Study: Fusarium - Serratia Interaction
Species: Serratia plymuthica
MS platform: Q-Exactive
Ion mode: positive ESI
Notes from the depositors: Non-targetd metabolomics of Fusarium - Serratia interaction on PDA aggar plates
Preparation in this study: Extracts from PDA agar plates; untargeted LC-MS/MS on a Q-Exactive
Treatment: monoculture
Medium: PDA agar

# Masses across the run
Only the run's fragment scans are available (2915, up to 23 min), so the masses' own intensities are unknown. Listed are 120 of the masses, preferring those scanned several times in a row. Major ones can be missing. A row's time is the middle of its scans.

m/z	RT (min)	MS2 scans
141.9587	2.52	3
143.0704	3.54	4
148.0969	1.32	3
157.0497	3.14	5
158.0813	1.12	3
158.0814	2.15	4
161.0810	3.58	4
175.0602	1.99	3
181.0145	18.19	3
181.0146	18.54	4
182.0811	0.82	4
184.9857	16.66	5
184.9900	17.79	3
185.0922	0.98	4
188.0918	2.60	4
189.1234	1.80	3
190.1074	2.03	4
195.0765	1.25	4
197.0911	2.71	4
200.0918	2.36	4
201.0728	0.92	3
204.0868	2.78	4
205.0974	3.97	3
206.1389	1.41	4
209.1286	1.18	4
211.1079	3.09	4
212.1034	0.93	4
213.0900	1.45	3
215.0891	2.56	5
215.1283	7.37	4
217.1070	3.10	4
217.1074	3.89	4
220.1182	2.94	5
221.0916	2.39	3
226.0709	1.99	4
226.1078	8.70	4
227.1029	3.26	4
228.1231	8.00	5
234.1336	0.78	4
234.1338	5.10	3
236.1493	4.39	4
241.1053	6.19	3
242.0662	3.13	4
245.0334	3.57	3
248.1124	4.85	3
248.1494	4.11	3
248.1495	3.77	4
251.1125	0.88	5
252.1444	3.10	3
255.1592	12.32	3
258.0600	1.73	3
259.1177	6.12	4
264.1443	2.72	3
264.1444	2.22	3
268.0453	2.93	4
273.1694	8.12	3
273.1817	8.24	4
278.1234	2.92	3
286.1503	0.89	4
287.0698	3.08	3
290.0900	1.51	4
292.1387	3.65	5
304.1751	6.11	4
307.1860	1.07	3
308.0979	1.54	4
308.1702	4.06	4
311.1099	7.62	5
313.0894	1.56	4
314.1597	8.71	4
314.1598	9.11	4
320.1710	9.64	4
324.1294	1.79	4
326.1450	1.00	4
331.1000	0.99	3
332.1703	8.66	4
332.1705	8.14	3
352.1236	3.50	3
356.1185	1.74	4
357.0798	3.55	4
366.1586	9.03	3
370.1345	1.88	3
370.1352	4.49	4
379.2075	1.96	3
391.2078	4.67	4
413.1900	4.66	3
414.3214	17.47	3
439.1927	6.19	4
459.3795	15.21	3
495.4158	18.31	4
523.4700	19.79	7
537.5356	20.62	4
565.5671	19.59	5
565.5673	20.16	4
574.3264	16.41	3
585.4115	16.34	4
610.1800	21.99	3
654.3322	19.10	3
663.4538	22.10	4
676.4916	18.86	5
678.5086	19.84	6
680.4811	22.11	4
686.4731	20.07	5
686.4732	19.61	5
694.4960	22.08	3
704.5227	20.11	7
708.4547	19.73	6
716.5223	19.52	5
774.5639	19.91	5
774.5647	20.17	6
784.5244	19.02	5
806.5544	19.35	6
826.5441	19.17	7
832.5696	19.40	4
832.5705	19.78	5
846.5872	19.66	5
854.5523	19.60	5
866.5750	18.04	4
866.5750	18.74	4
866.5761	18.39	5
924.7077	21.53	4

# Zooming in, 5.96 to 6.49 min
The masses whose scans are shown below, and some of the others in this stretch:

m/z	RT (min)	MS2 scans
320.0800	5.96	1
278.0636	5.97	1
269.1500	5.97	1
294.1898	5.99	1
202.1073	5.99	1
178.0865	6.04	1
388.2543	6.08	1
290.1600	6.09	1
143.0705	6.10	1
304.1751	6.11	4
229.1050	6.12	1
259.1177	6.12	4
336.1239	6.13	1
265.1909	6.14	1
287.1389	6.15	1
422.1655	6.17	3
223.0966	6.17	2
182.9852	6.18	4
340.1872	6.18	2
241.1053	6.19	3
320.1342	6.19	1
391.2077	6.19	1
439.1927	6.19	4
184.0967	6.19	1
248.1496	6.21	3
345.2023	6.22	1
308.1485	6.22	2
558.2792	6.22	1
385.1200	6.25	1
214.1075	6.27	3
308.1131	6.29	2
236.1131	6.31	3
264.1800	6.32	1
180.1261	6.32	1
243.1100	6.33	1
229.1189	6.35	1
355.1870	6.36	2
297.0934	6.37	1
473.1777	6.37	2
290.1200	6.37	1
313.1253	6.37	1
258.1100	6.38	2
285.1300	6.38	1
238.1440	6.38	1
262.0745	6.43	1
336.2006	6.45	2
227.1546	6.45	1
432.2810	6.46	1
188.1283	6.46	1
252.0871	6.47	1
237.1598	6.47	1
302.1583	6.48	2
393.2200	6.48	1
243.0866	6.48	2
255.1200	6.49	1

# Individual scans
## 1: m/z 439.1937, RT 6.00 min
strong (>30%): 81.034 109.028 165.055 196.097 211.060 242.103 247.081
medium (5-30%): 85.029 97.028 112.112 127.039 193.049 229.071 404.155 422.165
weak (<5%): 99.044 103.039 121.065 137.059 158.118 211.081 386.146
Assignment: Likely formula C17H27NO11 ([M+NH4]+, ion C17H31N2O11+). (p = 0.75).
Peak formulas, by exact mass:
- 81.034: C5H5O+
- 85.029: C4H5O2+
- 97.028: C5H5O2+
- 103.039: C4H7O3+
- 109.028: C6H5O2+
- 112.112: C7H14N+
- 127.039: C6H7O3+
- 137.059: C8H9O2+
- 165.055: C9H9O3+
- 193.049: C10H9O4+
- 196.097: C10H14NO3+
- 211.060: C10H11O5+
- 229.071: C10H13O6+
- 242.103: C11H16NO5+
- 247.081: C10H15O7+
- 386.146: C17H24NO9+ (loss of 2 H2O + NH3)
- 404.155: C17H26NO10+ (loss of H2O + NH3)
- 422.165: C17H28NO11+ (loss of NH3)

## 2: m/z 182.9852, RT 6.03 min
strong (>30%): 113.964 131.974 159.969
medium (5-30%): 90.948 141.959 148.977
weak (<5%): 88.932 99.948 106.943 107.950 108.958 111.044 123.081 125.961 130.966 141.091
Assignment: Reads as inorganic or metal-containing ion. (p = 0.80)

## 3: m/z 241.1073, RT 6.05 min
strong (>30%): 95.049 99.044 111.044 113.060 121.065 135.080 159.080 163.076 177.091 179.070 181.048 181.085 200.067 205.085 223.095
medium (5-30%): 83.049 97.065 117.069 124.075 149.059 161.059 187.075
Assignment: Mass differences fit 2 H2O to 205.085, C2H4O2 to 181.085, CH2O2 + H2O to 177.091, C6H10O4 to 95.049. By mass alone: 117.069 C9H9+, 113.060 C6H9O2+.

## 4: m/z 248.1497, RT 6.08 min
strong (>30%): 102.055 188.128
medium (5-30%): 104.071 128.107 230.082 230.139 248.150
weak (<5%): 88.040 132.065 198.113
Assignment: Likely formula C11H21NO5 ([M+H]+, ion C11H22NO5+). (p = 0.96).
Peak formulas, by exact mass:
- 102.055: C4H8NO2+
- 104.071: C4H10NO2+
- 128.107: C7H14NO+
- 188.128: C9H18NO3+ (loss of C2H4O2)
- 230.139: C11H20NO4+ (loss of H2O)
- 248.150: C11H22NO5+ (precursor)

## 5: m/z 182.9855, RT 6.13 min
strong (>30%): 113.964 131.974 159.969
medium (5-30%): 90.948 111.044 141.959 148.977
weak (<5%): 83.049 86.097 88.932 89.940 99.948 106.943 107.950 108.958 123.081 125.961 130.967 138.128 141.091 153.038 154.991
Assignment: Reads as inorganic or metal-containing ion. (p = 0.80)

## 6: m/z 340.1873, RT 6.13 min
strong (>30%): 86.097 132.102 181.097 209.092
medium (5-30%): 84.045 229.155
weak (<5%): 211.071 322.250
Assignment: Likely formula C16H25N3O5 ([M+H]+, ion C16H26N3O5+). (p = 0.74).
Peak formulas, by exact mass:
- 84.045: C4H6NO+
- 86.097: C5H12N+
- 132.102: C6H14NO2+
- 181.097: C9H13N2O2+
- 209.092: C10H13N2O3+
- 211.071: C9H11N2O4+
- 229.155: C11H21N2O3+
Possible structures for C16H25N3O5 [M+H]+ (probability):
- CC(C)CC(NC(=O)C1CCCN1C(=O)C1CCC(=O)N1)C(=O)O (in silico): 0.08
- CCC(C)C(NC(=O)C1CCCN1C(=O)C1CCC(=O)N1)C(=O)O (in silico): 0.06
- none of these: 0.86

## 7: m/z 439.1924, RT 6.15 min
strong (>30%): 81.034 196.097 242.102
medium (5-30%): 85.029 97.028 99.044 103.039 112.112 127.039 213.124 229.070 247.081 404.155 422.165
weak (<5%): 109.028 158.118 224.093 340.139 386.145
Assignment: Likely formula C17H27NO11 ([M+NH4]+, ion C17H31N2O11+). (p = 0.71).
Peak formulas, by exact mass:
- 81.034: C5H5O+
- 85.029: C4H5O2+
- 97.028: C5H5O2+
- 99.044: C5H7O2+
- 103.039: C4H7O3+
- 112.112: C7H14N+
- 127.039: C6H7O3+
- 158.118: C8H16NO2+
- 196.097: C10H14NO3+
- 213.124: C10H17N2O3+
- 224.093: C11H14NO4+
- 229.070: C10H13O6+
- 242.102: C11H16NO5+
- 247.081: C10H15O7+
- 340.139: C16H22NO7+
- 404.155: C17H26NO10+ (loss of H2O + NH3)
- 422.165: C17H28NO11+ (loss of NH3)

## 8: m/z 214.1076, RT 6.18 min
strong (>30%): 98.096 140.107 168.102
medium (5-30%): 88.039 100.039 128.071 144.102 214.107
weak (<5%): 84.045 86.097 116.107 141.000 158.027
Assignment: Ion formula C10H16NO4+; adduct and structure open. (p = 1.00).
Peak formulas, by exact mass:
- 84.045: C4H6NO+
- 88.039: C3H6NO2+
- 98.096: C6H12N+
- 100.039: C4H6NO2+
- 128.071: C6H10NO2+ (loss of C4H6O2)
- 140.107: C8H14NO+ (loss of C2H2O3)
- 144.102: C7H14NO2+ (loss of C3H2O2)
- 168.102: C9H14NO2+ (loss of CH2O2)
- 214.107: C10H16NO4+ (precursor)

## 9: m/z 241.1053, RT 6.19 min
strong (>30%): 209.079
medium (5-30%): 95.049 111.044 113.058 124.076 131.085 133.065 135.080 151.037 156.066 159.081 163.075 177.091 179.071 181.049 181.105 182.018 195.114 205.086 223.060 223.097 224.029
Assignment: Mass differences fit CH4O to 209.079. By mass alone: 131.085 C10H11+, 124.076 C7H10NO+, 111.044 C6H7O2+, 95.049 C6H7O+.

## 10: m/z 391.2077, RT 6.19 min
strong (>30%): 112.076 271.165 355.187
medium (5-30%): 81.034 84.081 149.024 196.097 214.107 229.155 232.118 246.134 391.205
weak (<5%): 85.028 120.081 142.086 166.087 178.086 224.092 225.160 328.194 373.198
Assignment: Likely formula C17H30N2O8 ([M+H]+, ion C17H31N2O8+). (p = 0.93). Class: Carboxylic acids and derivatives.
Peak formulas, by exact mass:
- 81.034: C5H5O+
- 84.081: C5H10N+
- 112.076: C6H10NO+
- 149.024: C8H5O3+
- 178.086: C10H12NO2+
- 196.097: C10H14NO3+
- 214.107: C10H16NO4+
- 229.155: C11H21N2O3+
- 232.118: C10H18NO5+
- 246.134: C11H20NO5+
- 271.165: C13H23N2O4+
- 355.187: C17H27N2O6+ (loss of 2 H2O)
- 373.198: C17H29N2O7+ (loss of H2O)
- 391.205: C17H31N2O8+ (precursor)

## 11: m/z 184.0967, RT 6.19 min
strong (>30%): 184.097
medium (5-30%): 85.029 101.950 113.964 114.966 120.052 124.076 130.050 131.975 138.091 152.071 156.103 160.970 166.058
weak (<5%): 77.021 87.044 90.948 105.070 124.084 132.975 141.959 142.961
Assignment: Best ion formula, uncertain: C9H14NO3+.

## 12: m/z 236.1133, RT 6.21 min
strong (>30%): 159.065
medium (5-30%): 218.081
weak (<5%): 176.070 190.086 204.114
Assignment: [M+NH4]+ of C9H14O6; best candidate, uncertain: triacetin, CC(=O)OCC(COC(C)=O)OC(C)=O. (p = 0.62).
Peak formulas, by exact mass:
- 159.065: C7H11O4+ (loss of C2H7NO2)
Possible structures for C9H14O6 [M+NH4]+ (probability):
- triacetin, CC(=O)OCC(COC(C)=O)OC(C)=O: 0.62
- none of these: 0.38

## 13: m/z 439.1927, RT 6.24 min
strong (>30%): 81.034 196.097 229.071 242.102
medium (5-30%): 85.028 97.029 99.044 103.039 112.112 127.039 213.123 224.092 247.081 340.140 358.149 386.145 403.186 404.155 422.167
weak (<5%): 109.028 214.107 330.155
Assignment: Likely formula C17H27NO11 ([M+NH4]+, ion C17H31N2O11+). (p = 0.71).
Peak formulas, by exact mass:
- 81.034: C5H5O+
- 85.028: C4H5O2+
- 97.029: C5H5O2+
- 99.044: C5H7O2+
- 103.039: C4H7O3+
- 112.112: C7H14N+
- 127.039: C6H7O3+
- 196.097: C10H14NO3+
- 213.123: C10H17N2O3+
- 224.092: C11H14NO4+
- 229.071: C10H13O6+
- 242.102: C11H16NO5+
- 247.081: C10H15O7+
- 340.140: C16H22NO7+
- 358.149: C16H24NO8+
- 386.145: C17H24NO9+ (loss of 2 H2O + NH3)
- 404.155: C17H26NO10+ (loss of H2O + NH3)
- 422.167: C17H28NO11+ (loss of NH3)

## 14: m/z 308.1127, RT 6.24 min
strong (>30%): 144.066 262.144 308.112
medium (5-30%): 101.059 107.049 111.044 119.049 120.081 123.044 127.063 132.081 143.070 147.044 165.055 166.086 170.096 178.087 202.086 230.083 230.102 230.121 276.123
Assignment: Likely formula C15H17NO6 ([M+H]+, ion C15H18NO6+). (p = 0.81).
Peak formulas, by exact mass:
- 101.059: C5H9O2+
- 107.049: C7H7O+
- 111.044: C6H7O2+
- 119.049: C8H7O+
- 120.081: C8H10N+
- 123.044: C7H7O2+
- 132.081: C9H10N+
- 143.070: C7H11O3+
- 144.066: C6H10NO3+
- 147.044: C9H7O2+
- 165.055: C9H9O3+
- 166.086: C9H12NO2+
- 170.096: C12H12N+
- 178.087: C10H12NO2+
- 202.086: C12H12NO2+
- 230.083: C13H12NO3+ (loss of C2H6O3)
- 308.112: C15H18NO6+ (precursor)
Possible structures for C15H17NO6 [M+H]+ (probability):
- COC(=O)C1CC(=O)N(C(Cc2ccc(O)cc2)C(=O)O)C1: 0.19
- O=C(O)CC=CCC(=O)NC(Cc1ccc(O)cc1)C(=O)O (in silico): 0.04
- none of these: 0.77

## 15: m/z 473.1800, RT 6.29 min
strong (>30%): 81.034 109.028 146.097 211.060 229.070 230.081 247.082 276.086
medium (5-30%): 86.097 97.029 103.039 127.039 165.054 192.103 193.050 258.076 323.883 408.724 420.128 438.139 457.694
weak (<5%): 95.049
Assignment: By mass alone: 146.097 C10H12N+, 127.039 C6H7O3+, 109.028 C6H5O2+, 103.039 C4H7O3+, 97.029 C5H5O2+, 86.097 C5H12N+, 81.034 C5H5O+.

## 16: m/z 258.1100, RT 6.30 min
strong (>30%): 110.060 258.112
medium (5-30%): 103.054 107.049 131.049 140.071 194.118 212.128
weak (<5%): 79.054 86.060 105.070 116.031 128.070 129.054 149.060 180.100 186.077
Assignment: By mass alone: 110.060 C6H8NO+, 107.049 C7H7O+, 103.054 C8H7+. Tentative formulas, best first: C8H21NO6P+, score 0.40; C10H21KNO4+, score 0.11.

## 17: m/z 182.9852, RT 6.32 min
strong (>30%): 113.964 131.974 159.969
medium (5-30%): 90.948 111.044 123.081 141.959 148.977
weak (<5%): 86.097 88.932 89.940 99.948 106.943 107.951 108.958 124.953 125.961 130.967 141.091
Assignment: Reads as inorganic or metal-containing ion. (p = 0.80)

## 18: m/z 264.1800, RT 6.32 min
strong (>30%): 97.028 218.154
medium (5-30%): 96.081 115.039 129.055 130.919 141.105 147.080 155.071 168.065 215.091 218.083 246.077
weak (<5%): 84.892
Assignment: By mass alone: 96.081 C6H10N+.

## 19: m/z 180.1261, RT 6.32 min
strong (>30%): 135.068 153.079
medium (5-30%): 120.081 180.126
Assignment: [M+H]+ of C6H18N3OP: Hexamethylphosphoramide, CN(C)P(=O)(N(C)C)N(C)C. (p = 0.94).
Peak formulas, by exact mass:
- 135.068: C4H12N2OP+ (loss of C2H7N)
- 180.126: C6H19N3OP+ (precursor)
Possible structures for C6H18N3OP [M+H]+ (probability):
- Hexamethylphosphoramide, CN(C)P(=O)(N(C)C)N(C)C: 0.94
- none of these: 0.06

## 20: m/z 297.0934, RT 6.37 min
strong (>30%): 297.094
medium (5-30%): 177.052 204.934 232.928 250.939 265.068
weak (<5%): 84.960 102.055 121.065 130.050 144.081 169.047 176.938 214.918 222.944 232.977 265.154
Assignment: Reads as inorganic or metal-containing ion. (p = 0.80)

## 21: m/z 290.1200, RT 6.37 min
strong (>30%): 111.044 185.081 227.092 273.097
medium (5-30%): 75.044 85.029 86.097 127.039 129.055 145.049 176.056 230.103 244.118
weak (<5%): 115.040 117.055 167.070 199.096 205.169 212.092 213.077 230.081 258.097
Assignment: By mass alone: 86.097 C5H12N+, 85.029 C4H5O2+, 75.044 C3H7O2+.

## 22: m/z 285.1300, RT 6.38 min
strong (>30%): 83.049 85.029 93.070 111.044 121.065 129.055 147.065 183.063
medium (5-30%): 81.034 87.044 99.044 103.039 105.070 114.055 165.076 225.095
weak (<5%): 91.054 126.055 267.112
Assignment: By mass alone: 105.070 C8H9+, 103.039 C4H7O3+, 93.070 C7H9+, 87.044 C4H7O2+, 85.029 C4H5O2+, 83.049 C5H7O+, 81.034 C5H5O+. Tentative formulas, best first: C9H21N2O8+, score 0.15.

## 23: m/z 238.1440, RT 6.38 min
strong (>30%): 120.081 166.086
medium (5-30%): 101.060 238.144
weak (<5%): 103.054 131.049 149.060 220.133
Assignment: Likely formula C13H19NO3 ([M+H]+, ion C13H20NO3+). (p = 0.96).
Peak formulas, by exact mass:
- 101.060: C5H9O2+
- 120.081: C8H10N+
- 166.086: C9H12NO2+ (loss of C4H8O)
- 238.144: C13H20NO3+ (precursor)

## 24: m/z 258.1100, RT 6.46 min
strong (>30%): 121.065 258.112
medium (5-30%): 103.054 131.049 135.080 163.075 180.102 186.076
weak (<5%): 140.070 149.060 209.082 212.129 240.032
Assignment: By mass alone: 121.065 C8H9O+, 103.054 C8H7+. Tentative formulas, best first: C8H21NO6P+, score 0.39.

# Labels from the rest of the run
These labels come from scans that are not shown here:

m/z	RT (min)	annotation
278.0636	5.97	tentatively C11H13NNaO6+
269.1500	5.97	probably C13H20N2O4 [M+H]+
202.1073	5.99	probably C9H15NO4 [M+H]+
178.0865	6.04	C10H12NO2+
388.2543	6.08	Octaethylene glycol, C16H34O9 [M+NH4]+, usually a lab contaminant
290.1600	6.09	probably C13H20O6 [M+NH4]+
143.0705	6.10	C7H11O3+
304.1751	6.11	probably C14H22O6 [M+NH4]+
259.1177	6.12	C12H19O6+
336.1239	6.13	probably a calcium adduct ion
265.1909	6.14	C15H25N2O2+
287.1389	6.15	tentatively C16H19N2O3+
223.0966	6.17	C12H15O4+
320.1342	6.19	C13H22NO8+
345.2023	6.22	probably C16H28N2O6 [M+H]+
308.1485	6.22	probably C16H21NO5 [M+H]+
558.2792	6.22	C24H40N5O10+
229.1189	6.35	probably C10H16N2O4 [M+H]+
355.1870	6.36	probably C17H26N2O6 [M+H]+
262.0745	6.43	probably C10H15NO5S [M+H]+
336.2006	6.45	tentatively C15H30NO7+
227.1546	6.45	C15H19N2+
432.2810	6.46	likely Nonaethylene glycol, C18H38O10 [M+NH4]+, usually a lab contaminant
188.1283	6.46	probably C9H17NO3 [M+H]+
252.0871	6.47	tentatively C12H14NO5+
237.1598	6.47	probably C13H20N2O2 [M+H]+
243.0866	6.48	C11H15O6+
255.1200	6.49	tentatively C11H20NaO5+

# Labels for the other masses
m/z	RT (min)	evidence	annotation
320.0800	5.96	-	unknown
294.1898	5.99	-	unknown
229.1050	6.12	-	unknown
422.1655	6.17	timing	probably [M+H]+ of the molecule that gives 439.1927 (C17H27NO11)
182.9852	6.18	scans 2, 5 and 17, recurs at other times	probably an inorganic or metal-containing ion (perhaps background, or a peak's tail)
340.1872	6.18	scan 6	probably C16H25N3O5 [M+H]+
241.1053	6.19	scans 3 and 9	unknown
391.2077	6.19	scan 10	probably C17H30N2O8 [M+H]+
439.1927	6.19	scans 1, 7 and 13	probably C17H27NO11 [M+NH4]+
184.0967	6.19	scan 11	tentatively C9H14NO3+
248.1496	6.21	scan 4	probably C11H21NO5 [M+H]+
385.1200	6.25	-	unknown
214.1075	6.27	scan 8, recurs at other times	C10H16NO4+ (perhaps background, or a peak's tail)
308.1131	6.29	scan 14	probably C15H17NO6 [M+H]+
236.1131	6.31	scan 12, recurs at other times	tentatively triacetin, C9H14O6 [M+NH4]+ (perhaps background, or a peak's tail)
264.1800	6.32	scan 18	unknown
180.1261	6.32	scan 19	Hexamethylphosphoramide, C6H18N3OP [M+H]+, usually a lab contaminant
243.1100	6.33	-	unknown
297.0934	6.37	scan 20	probably an inorganic or metal-containing ion
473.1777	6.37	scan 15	unknown
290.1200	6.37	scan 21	unknown
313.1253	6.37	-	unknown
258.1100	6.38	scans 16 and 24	unknown
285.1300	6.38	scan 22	unknown
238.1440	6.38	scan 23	probably C13H19NO3 [M+H]+
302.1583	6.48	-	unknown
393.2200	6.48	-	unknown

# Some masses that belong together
- At 6.19 min, 2 masses probably come from one molecule, C17H27NO11: 439.1927 [M+NH4]+ and 422.1655 [M+H]+.